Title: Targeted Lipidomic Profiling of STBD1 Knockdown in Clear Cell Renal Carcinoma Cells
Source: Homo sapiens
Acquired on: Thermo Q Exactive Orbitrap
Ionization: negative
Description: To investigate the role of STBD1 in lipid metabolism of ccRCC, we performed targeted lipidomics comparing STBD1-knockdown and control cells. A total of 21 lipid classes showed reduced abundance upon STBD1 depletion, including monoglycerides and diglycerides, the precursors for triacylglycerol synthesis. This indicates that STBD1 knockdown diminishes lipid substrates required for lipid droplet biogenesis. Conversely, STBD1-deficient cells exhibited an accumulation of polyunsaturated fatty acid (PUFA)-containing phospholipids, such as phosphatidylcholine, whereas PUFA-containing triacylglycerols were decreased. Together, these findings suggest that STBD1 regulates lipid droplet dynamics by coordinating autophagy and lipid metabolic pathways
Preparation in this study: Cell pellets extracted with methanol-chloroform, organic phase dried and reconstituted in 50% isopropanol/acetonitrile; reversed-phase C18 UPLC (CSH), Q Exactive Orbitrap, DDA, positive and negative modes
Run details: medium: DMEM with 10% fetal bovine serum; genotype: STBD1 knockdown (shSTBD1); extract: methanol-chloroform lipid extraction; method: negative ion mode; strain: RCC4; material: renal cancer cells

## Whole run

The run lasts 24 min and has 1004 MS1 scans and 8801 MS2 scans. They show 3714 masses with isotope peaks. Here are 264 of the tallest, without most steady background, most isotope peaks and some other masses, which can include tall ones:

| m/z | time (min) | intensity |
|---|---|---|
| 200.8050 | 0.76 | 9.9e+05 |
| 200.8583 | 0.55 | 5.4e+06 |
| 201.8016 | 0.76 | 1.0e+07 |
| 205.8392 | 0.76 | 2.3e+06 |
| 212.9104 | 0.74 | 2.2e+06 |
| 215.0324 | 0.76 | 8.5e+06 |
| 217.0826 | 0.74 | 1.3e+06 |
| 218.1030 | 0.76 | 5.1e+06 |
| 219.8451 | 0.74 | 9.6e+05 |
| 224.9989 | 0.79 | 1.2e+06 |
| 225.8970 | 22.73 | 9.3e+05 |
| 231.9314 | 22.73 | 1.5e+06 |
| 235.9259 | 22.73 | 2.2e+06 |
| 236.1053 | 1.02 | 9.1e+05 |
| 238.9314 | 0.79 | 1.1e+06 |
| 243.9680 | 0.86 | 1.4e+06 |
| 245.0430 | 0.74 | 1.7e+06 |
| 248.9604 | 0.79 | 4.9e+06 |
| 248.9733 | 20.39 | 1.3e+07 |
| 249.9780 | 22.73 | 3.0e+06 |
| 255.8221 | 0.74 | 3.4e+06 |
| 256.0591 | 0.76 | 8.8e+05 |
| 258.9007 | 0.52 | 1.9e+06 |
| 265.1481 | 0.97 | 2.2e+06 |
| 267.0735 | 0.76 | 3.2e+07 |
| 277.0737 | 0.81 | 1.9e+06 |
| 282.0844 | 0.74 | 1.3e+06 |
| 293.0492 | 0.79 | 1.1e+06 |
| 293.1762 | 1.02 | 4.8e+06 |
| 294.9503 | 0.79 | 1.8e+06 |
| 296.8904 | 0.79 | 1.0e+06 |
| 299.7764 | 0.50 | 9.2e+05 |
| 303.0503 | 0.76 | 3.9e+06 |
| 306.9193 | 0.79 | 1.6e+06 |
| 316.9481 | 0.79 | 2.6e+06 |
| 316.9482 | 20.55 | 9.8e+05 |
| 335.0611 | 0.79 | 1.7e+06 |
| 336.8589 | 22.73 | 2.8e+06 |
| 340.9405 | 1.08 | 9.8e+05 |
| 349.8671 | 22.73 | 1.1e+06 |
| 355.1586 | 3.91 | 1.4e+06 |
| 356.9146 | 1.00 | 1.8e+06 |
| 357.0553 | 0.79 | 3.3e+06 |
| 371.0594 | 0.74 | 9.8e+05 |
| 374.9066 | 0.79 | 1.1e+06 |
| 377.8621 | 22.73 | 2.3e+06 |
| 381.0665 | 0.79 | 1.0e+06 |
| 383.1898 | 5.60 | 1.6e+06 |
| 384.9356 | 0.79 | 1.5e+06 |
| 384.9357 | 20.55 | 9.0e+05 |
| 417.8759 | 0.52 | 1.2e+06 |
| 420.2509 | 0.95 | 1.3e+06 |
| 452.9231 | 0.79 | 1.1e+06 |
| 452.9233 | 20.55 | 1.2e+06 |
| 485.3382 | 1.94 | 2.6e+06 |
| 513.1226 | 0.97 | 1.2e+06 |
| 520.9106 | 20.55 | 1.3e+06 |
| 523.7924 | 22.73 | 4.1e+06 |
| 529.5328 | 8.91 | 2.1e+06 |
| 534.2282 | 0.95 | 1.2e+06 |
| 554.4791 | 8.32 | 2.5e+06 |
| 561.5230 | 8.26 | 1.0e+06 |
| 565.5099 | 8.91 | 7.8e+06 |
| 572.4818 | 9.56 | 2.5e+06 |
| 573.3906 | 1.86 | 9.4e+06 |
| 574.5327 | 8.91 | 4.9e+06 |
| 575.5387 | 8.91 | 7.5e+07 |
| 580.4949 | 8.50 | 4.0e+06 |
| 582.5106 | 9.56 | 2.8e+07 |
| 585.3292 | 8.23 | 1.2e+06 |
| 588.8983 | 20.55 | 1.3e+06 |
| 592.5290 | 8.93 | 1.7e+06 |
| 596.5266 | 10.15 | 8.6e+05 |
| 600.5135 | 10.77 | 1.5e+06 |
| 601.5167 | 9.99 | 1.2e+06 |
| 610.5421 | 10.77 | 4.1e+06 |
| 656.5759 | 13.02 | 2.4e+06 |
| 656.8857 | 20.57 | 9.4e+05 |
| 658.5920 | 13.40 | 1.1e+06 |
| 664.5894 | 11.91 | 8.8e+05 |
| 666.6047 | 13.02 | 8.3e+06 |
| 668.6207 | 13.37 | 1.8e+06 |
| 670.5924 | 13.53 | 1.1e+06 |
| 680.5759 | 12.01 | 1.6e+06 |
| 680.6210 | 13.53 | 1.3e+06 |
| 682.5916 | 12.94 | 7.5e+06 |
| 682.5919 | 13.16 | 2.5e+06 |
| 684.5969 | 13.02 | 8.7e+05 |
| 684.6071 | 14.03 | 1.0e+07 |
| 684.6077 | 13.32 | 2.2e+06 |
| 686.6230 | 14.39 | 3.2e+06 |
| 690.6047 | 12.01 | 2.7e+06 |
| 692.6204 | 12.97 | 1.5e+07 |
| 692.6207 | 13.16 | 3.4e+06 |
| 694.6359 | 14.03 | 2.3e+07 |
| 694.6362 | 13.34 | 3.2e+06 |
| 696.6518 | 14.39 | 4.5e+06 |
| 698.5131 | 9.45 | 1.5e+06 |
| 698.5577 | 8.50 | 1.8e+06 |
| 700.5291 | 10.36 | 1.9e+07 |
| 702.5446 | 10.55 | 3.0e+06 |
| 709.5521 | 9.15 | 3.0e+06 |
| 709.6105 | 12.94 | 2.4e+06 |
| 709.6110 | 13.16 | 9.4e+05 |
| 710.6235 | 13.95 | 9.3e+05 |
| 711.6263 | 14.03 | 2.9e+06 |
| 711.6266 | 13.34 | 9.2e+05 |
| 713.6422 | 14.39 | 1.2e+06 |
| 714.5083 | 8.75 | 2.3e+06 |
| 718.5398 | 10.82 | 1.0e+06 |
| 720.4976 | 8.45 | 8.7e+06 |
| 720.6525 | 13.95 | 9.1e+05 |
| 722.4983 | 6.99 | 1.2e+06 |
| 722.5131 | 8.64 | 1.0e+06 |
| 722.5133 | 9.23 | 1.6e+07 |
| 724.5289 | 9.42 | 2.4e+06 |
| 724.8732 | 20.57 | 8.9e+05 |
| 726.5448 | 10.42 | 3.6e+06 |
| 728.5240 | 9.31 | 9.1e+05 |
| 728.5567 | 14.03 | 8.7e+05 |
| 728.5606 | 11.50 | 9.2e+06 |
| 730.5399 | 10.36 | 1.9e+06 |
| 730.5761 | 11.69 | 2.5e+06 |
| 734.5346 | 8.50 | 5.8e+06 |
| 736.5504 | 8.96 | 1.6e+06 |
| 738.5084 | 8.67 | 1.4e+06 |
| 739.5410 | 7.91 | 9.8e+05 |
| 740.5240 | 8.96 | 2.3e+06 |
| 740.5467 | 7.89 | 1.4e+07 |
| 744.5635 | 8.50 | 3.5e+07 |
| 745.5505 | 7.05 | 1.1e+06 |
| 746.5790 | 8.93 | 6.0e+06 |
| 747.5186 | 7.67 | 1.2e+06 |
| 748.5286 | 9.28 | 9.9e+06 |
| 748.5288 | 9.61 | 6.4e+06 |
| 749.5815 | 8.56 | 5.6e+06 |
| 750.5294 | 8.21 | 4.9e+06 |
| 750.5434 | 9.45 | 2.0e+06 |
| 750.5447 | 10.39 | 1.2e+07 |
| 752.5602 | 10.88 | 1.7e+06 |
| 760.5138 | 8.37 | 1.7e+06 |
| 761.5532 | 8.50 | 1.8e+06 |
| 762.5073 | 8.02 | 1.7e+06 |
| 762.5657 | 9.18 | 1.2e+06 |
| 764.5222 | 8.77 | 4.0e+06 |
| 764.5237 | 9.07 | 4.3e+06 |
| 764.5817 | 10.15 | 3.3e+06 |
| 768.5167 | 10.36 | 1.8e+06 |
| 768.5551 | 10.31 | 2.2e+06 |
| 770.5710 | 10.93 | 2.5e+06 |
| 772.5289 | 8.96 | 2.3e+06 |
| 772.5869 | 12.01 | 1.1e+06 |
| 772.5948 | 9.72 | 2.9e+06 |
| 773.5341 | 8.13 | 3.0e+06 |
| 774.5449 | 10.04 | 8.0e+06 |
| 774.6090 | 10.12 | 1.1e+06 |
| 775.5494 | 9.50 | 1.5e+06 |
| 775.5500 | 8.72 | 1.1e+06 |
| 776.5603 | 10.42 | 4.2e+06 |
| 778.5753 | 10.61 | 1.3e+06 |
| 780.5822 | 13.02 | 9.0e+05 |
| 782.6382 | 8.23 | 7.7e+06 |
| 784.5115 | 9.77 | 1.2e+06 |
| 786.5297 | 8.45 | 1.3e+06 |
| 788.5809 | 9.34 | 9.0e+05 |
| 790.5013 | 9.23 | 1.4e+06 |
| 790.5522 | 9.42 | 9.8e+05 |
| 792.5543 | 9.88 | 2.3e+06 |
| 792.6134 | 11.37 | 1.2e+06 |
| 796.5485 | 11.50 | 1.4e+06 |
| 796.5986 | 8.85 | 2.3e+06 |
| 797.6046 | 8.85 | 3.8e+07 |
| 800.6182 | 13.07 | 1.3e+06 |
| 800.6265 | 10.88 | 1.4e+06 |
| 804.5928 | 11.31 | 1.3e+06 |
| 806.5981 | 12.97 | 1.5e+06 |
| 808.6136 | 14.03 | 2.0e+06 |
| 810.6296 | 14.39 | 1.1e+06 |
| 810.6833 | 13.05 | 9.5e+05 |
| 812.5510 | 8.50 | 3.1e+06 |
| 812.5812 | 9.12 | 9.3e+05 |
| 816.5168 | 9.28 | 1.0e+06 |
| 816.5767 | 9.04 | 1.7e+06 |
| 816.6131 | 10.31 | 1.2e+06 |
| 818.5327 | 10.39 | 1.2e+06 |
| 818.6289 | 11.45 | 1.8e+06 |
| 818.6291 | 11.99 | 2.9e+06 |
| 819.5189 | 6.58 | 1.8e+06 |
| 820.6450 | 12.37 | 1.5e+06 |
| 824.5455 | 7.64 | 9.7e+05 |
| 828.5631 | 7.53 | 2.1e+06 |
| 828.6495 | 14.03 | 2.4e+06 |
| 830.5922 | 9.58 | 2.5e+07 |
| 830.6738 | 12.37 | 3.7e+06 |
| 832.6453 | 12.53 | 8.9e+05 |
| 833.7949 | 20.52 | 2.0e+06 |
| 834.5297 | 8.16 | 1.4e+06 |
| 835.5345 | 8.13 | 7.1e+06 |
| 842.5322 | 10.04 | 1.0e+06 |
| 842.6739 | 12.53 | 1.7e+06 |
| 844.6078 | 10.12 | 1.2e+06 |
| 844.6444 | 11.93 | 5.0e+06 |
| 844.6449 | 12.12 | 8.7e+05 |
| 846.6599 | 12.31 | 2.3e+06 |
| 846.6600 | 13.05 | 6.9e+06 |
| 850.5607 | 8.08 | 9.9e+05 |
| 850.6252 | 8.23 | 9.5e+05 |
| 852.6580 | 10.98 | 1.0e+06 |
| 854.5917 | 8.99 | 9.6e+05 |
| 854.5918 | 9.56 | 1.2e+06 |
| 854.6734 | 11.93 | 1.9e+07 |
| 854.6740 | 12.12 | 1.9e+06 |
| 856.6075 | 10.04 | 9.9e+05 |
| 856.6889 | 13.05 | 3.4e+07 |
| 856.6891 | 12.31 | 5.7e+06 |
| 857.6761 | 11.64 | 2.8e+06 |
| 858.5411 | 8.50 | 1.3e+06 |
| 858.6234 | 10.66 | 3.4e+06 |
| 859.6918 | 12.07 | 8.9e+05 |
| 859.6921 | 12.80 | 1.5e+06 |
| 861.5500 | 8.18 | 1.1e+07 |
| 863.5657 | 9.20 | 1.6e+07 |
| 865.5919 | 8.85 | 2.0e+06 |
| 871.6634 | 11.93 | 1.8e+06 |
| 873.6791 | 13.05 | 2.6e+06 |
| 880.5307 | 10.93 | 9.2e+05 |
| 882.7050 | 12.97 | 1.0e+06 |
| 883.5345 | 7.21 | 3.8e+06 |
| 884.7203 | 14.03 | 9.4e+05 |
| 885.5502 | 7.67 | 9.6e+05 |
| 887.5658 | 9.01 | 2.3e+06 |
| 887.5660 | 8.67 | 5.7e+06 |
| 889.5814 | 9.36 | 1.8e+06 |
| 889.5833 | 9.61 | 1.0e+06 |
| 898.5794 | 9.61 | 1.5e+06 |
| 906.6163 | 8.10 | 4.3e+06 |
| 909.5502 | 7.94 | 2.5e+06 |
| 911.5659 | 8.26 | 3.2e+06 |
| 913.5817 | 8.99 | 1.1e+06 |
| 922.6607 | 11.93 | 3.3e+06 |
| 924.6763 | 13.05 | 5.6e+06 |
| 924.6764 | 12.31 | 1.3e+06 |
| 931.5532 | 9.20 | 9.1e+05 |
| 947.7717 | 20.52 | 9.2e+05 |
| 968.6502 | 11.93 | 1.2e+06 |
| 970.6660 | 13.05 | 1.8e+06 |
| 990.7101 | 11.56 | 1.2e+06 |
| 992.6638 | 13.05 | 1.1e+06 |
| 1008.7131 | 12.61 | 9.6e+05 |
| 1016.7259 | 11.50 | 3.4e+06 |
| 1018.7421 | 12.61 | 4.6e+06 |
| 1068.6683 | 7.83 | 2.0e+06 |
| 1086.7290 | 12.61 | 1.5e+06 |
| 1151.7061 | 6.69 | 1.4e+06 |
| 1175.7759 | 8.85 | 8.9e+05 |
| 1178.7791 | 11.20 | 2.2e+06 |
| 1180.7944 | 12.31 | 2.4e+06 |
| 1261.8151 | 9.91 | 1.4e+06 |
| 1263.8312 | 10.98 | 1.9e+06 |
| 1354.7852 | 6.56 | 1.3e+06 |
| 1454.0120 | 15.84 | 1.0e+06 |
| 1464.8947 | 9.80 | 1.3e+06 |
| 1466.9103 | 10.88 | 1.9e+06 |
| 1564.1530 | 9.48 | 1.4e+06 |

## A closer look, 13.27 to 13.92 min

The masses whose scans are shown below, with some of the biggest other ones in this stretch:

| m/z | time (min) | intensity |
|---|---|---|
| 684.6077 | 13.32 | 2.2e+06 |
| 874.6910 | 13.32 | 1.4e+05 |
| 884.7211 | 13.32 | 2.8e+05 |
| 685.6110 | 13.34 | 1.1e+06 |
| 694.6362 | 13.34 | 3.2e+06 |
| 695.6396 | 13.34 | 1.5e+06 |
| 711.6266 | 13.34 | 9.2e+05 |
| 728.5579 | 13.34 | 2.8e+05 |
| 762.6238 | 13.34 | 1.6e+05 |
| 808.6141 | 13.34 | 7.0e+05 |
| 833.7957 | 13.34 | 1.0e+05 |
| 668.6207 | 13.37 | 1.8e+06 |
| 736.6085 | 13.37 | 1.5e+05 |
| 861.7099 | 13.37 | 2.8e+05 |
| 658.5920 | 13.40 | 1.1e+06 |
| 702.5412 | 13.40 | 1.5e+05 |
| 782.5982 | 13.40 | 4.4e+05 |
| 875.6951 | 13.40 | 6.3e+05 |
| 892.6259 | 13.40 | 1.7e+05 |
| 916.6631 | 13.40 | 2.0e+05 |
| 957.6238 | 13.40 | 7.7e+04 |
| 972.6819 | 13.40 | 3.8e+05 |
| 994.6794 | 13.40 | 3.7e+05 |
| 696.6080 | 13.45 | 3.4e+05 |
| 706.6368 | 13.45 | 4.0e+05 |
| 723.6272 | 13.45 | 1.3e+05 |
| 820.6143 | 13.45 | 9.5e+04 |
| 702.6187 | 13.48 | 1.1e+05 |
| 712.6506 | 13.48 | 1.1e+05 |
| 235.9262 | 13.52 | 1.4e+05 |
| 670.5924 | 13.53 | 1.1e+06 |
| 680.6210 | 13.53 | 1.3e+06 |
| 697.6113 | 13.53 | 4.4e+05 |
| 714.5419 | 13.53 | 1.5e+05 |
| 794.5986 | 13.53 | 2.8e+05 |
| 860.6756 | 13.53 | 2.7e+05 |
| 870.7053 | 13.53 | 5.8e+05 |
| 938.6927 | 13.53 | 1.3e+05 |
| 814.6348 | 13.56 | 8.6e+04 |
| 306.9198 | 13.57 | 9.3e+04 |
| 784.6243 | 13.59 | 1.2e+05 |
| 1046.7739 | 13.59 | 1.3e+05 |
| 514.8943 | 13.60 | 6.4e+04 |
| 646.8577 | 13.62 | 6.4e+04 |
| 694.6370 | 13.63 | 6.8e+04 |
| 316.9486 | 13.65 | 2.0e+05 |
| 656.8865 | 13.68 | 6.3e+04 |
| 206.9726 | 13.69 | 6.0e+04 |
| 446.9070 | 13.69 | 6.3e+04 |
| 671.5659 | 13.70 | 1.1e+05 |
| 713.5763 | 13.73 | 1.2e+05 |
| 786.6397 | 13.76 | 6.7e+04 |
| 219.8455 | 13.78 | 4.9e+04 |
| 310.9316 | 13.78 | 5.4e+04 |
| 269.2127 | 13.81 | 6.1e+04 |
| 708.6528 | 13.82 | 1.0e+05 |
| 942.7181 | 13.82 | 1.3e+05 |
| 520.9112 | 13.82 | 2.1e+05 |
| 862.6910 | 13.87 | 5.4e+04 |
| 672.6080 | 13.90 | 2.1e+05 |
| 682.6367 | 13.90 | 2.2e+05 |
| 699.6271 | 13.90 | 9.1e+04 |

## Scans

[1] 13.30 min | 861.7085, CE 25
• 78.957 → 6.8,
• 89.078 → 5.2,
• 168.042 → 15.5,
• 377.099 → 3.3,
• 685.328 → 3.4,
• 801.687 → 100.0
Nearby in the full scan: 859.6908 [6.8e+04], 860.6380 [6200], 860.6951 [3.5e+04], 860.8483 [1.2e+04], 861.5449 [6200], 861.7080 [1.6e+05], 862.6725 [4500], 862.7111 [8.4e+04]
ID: sphingomyelin; SM 42:0;O2; C47H97N2O6P; [M+HCOO]-.
Annotated peaks:
m/z 801.687 C46H94N2O6P- loss of C2H4O2
m/z 168.042 C4H11NO4P-

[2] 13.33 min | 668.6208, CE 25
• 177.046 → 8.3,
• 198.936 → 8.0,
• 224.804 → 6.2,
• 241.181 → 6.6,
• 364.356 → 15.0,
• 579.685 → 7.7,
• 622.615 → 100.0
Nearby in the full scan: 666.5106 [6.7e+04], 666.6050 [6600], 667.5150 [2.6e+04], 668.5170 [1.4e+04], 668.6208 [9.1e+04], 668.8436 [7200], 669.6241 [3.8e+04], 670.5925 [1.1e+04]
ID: Best ion formula, uncertain: C41H82NO5-. Class: Sphingolipids.
Annotated peaks:
m/z 622.615 C40H80NO3- loss of CH2O2
m/z 241.181 C14H25O3-

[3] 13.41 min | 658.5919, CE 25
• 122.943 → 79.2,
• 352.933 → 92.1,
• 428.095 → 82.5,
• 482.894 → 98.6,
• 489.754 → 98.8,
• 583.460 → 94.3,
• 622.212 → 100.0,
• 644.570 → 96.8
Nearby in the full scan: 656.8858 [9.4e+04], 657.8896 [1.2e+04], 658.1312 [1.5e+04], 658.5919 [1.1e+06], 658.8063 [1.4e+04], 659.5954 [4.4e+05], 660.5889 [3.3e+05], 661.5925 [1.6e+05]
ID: Appears at about the same time as scan 2, and the two masses fit one molecule, C40H81NO3, as [M+HCOO]- there and [M+Cl]- here. From this scan alone: Likely inorganic or metal-containing ion.

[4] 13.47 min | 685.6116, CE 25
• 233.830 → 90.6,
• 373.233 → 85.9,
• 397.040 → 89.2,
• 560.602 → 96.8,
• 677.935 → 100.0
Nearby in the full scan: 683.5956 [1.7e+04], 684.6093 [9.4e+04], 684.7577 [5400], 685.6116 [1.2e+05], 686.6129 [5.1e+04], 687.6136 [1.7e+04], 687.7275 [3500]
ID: Likely inorganic or metal-containing ion.

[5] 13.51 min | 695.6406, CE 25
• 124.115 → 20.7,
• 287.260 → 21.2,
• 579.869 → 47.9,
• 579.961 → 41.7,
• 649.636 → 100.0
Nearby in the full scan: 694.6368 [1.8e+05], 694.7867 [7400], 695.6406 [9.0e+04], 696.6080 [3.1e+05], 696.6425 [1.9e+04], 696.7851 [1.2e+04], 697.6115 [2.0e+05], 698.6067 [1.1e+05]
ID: Likely inorganic or metal-containing ion.

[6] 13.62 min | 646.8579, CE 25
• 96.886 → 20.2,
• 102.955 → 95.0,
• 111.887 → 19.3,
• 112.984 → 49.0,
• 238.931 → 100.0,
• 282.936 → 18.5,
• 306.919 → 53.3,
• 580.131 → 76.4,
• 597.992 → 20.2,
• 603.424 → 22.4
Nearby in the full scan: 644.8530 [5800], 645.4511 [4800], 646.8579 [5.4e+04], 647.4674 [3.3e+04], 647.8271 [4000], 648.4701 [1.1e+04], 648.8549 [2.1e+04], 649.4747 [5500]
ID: Likely inorganic or metal-containing ion.

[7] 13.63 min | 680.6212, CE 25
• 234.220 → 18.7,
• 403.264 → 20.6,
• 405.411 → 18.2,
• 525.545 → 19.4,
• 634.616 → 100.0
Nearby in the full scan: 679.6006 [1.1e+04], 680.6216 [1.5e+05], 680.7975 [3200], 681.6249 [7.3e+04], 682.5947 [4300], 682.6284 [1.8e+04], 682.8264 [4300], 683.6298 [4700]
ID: Best ion formula, uncertain: C42H82NO5-. This scan alone may not settle the call.
Annotated peaks:
m/z 634.616 C41H80NO3- loss of CH2O2
m/z 405.411 C28H53O-

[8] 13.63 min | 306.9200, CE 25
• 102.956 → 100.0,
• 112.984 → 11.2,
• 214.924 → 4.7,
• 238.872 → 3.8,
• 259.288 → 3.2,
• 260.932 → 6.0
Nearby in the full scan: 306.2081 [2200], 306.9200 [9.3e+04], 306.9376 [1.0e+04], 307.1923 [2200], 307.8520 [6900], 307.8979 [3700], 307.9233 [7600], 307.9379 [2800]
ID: Likely inorganic or metal-containing ion.

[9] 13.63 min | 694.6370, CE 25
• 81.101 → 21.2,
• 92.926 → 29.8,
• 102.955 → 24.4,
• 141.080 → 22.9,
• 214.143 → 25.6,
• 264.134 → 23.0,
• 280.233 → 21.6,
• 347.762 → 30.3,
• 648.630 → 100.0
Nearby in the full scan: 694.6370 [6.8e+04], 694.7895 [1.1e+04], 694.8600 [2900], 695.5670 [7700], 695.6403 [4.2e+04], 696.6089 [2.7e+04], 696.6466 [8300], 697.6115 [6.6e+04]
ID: Best ion formula, uncertain: C43H84NO5-. This scan alone may not settle the call. Much of the strong signal is not assigned to this ion.

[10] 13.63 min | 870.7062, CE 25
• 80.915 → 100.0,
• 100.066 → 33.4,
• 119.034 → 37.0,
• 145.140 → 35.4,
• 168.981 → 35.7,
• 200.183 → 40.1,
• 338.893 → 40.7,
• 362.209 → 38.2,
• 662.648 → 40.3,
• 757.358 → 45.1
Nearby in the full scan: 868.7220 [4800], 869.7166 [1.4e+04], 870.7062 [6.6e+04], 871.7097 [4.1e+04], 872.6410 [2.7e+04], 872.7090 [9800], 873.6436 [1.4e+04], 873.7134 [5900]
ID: The ion is C50H96NO10-. This scan alone may not settle the call. Much of the strong signal is not assigned to this ion.

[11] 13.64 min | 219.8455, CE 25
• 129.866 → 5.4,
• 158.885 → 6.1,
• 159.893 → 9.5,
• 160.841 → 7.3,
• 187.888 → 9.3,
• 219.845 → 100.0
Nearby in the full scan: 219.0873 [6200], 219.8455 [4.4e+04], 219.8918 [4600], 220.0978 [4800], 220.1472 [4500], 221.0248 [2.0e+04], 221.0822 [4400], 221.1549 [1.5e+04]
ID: Likely inorganic or metal-containing ion.

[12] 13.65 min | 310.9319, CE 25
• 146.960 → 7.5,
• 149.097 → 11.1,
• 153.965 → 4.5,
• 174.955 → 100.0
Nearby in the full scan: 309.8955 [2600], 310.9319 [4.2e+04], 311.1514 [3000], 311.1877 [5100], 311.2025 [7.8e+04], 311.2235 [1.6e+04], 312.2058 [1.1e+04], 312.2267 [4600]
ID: Likely inorganic or metal-containing ion. The spectrum may be mixed.

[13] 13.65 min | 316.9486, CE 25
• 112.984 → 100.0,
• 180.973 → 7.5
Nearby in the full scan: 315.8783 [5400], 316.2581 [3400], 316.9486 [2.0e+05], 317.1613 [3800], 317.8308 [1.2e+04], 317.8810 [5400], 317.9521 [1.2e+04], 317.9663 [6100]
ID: Reads as salt cluster ion (C5HO6F6Na2-).

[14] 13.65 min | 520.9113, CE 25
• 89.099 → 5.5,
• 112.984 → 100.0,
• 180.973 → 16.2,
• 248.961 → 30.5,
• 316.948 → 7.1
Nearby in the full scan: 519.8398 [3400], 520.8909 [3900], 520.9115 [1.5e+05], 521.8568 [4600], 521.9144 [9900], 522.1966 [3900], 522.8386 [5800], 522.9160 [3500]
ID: Likely inorganic or metal-containing ion.

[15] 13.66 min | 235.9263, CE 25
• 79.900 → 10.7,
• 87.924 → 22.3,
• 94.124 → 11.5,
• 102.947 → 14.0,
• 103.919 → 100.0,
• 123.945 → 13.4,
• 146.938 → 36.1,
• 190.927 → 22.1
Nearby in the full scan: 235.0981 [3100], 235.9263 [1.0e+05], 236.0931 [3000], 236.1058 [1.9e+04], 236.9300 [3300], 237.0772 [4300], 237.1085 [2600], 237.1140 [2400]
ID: Likely inorganic or metal-containing ion.

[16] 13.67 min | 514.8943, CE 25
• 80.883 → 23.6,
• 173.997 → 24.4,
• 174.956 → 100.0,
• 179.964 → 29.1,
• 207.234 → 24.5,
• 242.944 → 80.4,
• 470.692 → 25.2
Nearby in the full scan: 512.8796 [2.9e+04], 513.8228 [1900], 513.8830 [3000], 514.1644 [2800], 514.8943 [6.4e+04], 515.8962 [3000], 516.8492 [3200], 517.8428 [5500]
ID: Likely inorganic or metal-containing ion.

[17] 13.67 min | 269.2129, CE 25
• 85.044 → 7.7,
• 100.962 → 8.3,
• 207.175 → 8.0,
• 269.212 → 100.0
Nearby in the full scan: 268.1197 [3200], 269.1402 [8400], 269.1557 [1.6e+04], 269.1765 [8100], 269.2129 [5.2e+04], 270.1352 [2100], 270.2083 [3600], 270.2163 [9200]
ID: Best ion formula, uncertain: C16H29O3-. This scan alone may not settle the call.

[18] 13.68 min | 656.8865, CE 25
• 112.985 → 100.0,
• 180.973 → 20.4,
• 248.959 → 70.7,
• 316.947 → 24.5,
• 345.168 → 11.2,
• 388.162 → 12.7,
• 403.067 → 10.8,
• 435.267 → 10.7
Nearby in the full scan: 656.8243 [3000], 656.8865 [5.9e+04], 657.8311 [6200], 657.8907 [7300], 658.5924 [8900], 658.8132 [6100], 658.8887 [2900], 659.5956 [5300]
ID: Likely inorganic or metal-containing ion.

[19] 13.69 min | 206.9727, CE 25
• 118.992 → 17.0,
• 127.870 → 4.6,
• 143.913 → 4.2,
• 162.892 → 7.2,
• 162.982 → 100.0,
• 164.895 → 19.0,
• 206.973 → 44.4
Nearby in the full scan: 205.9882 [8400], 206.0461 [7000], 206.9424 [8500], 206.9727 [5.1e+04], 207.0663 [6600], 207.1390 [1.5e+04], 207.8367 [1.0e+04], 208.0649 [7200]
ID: Likely inorganic or metal-containing ion.

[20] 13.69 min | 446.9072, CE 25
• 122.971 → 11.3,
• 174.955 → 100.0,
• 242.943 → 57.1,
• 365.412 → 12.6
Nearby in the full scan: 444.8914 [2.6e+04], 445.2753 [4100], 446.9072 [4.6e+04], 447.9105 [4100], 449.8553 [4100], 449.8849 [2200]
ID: Likely inorganic or metal-containing ion.

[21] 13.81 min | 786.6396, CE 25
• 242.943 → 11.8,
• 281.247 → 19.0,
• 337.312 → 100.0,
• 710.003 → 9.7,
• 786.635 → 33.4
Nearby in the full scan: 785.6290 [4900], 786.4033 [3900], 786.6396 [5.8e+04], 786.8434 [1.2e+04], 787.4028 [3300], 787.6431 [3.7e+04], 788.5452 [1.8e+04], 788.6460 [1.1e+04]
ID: Best ion formula, uncertain: C45H89NO7P-.
Annotated peaks:
m/z 786.635 C45H89NO7P- precursor
m/z 337.312 C22H41O2-

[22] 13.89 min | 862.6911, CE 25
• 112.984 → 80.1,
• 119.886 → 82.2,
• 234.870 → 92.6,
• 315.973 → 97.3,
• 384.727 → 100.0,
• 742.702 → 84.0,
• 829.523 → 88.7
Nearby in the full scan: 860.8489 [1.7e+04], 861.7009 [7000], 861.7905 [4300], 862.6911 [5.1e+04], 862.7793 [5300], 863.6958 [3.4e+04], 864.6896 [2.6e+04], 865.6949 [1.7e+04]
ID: Best ion formula, uncertain: C48H97NO9P-. Much of the strong signal is not assigned to this ion.

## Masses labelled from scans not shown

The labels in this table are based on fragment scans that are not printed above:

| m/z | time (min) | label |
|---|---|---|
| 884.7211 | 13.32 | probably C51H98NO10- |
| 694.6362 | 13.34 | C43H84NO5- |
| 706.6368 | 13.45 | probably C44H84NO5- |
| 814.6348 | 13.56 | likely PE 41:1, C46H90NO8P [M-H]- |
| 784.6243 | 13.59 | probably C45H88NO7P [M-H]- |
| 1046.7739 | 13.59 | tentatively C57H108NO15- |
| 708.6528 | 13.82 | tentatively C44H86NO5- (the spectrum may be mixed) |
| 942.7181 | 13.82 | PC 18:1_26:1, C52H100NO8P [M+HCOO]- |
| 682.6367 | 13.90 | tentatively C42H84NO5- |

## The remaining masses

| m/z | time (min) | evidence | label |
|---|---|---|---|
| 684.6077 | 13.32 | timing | probably [M+Cl]- of the molecule that gives 694.6362 (C42H83NO3) |
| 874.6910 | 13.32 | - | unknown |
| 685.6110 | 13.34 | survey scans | probably an isotope peak of 684.6077 |
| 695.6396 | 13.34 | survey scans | probably an isotope peak of 694.6362 |
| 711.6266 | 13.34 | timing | probably [M+NO3]- of the molecule that gives 694.6362 (C42H83NO3) |
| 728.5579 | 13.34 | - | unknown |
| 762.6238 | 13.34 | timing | probably [M+HCOO+HCOONa]- of the molecule that gives 694.6362 (C42H83NO3) |
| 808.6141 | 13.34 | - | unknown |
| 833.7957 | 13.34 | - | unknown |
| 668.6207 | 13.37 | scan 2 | tentatively C41H82NO5-, which with 658.5920 and 736.6085 fits [M+HCOO]- of C40H81NO3 |
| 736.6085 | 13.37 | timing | probably [M+HCOO+HCOONa]- of the molecule that gives 668.6207 (tentatively C40H81NO3) |
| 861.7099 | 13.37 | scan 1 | SM 42:0;O2, C47H97N2O6P [M+HCOO]- |
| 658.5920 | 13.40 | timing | probably [M+Cl]- of the molecule that gives 668.6207 (tentatively C40H81NO3) |
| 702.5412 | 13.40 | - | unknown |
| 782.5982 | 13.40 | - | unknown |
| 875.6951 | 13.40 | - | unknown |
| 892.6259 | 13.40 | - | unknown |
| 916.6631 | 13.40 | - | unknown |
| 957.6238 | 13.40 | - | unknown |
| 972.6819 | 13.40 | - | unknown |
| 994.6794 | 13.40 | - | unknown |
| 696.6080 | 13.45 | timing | probably [M+Cl]- of the molecule that gives 706.6368 (C43H83NO3) |
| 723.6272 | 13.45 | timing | probably [M+NO3]- of the molecule that gives 706.6368 (C43H83NO3) |
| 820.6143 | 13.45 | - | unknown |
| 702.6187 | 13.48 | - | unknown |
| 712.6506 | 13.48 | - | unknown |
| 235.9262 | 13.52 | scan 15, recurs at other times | probably an inorganic or metal-containing ion (perhaps background, or a peak's tail) |
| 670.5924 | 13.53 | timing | probably [M+Cl]- of the molecule that gives 680.6210 (tentatively C41H81NO3) |
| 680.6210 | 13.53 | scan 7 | tentatively C42H82NO5-, which with 670.5924 and 697.6113 fits [M+HCOO]- of C41H81NO3 |
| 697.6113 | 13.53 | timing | probably [M+NO3]- of the molecule that gives 680.6210 (tentatively C41H81NO3) |
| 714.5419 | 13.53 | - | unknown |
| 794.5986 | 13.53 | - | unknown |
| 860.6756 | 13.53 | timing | probably [M+Cl]- of the molecule that gives 870.7053 (C49H95NO8) |
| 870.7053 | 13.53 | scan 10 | probably C50H96NO10- (the spectrum may be mixed), which with 860.6756 and 938.6927 fits [M+HCOO]- of C49H95NO8 |
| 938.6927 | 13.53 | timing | probably [M+HCOO+HCOONa]- of the molecule that gives 870.7053 (C49H95NO8) |
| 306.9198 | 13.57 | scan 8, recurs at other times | probably an inorganic or metal-containing ion (perhaps background, or a peak's tail) |
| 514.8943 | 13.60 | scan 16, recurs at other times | probably an inorganic or metal-containing ion (perhaps background, or a peak's tail) |
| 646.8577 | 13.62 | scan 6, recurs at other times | probably an inorganic or metal-containing ion (perhaps background, or a peak's tail) |
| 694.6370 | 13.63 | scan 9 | tentatively C43H84NO5- (the spectrum may be mixed) |
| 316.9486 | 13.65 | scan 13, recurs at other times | probably a salt cluster ion (perhaps background, or a peak's tail) |
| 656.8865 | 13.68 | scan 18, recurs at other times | probably an inorganic or metal-containing ion (perhaps background, or a peak's tail) |
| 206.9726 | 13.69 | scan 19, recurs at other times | probably an inorganic or metal-containing ion (perhaps background, or a peak's tail) |
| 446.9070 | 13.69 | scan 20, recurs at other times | probably an inorganic or metal-containing ion (perhaps background, or a peak's tail) |
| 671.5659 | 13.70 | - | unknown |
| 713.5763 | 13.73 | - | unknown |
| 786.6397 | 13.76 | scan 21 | tentatively C45H89NO7P- |
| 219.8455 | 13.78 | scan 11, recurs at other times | probably an inorganic or metal-containing ion (perhaps background, or a peak's tail) |
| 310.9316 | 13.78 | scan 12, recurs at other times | probably an inorganic or metal-containing ion (perhaps background, or a peak's tail) |
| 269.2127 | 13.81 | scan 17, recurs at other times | tentatively C16H29O3- (perhaps background, or a peak's tail) |
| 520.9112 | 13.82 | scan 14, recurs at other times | probably an inorganic or metal-containing ion (perhaps background, or a peak's tail) |
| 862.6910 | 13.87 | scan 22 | tentatively C48H97NO9P- (the spectrum may be mixed) |
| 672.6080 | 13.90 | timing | probably [M+Cl]- of the molecule that gives 682.6367 (tentatively C41H83NO3) |
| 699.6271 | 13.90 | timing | probably [M+NO3]- of the molecule that gives 682.6367 (tentatively C41H83NO3) |

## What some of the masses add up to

- At 13.34 min, 4 masses probably come from one molecule, C42H83NO3: 694.6362 [M+HCOO]-, 684.6077 [M+Cl]-, 711.6266 [M+NO3]- and 762.6238 [M+HCOO+HCOONa]-.
- At 13.37 min, 3 masses probably come from one molecule, C40H81NO3: 668.6207 [M+HCOO]-, 658.5920 [M+Cl]- and 736.6085 [M+HCOO+HCOONa]-.
- At 13.45 min, 3 masses probably come from one molecule, C43H83NO3: 706.6368 [M+HCOO]-, 696.6080 [M+Cl]- and 723.6272 [M+NO3]-.
- At 13.53 min, 3 masses probably come from one molecule, C41H81NO3: 680.6210 [M+HCOO]-, 670.5924 [M+Cl]- and 697.6113 [M+NO3]-.
- At 13.53 min, 3 masses probably come from one molecule, C49H95NO8: 870.7053 [M+HCOO]-, 860.6756 [M+Cl]- and 938.6927 [M+HCOO+HCOONa]-.
- At 13.90 min, 3 masses probably come from one molecule, C41H83NO3: 682.6367 [M+HCOO]-, 672.6080 [M+Cl]- and 699.6271 [M+NO3]-.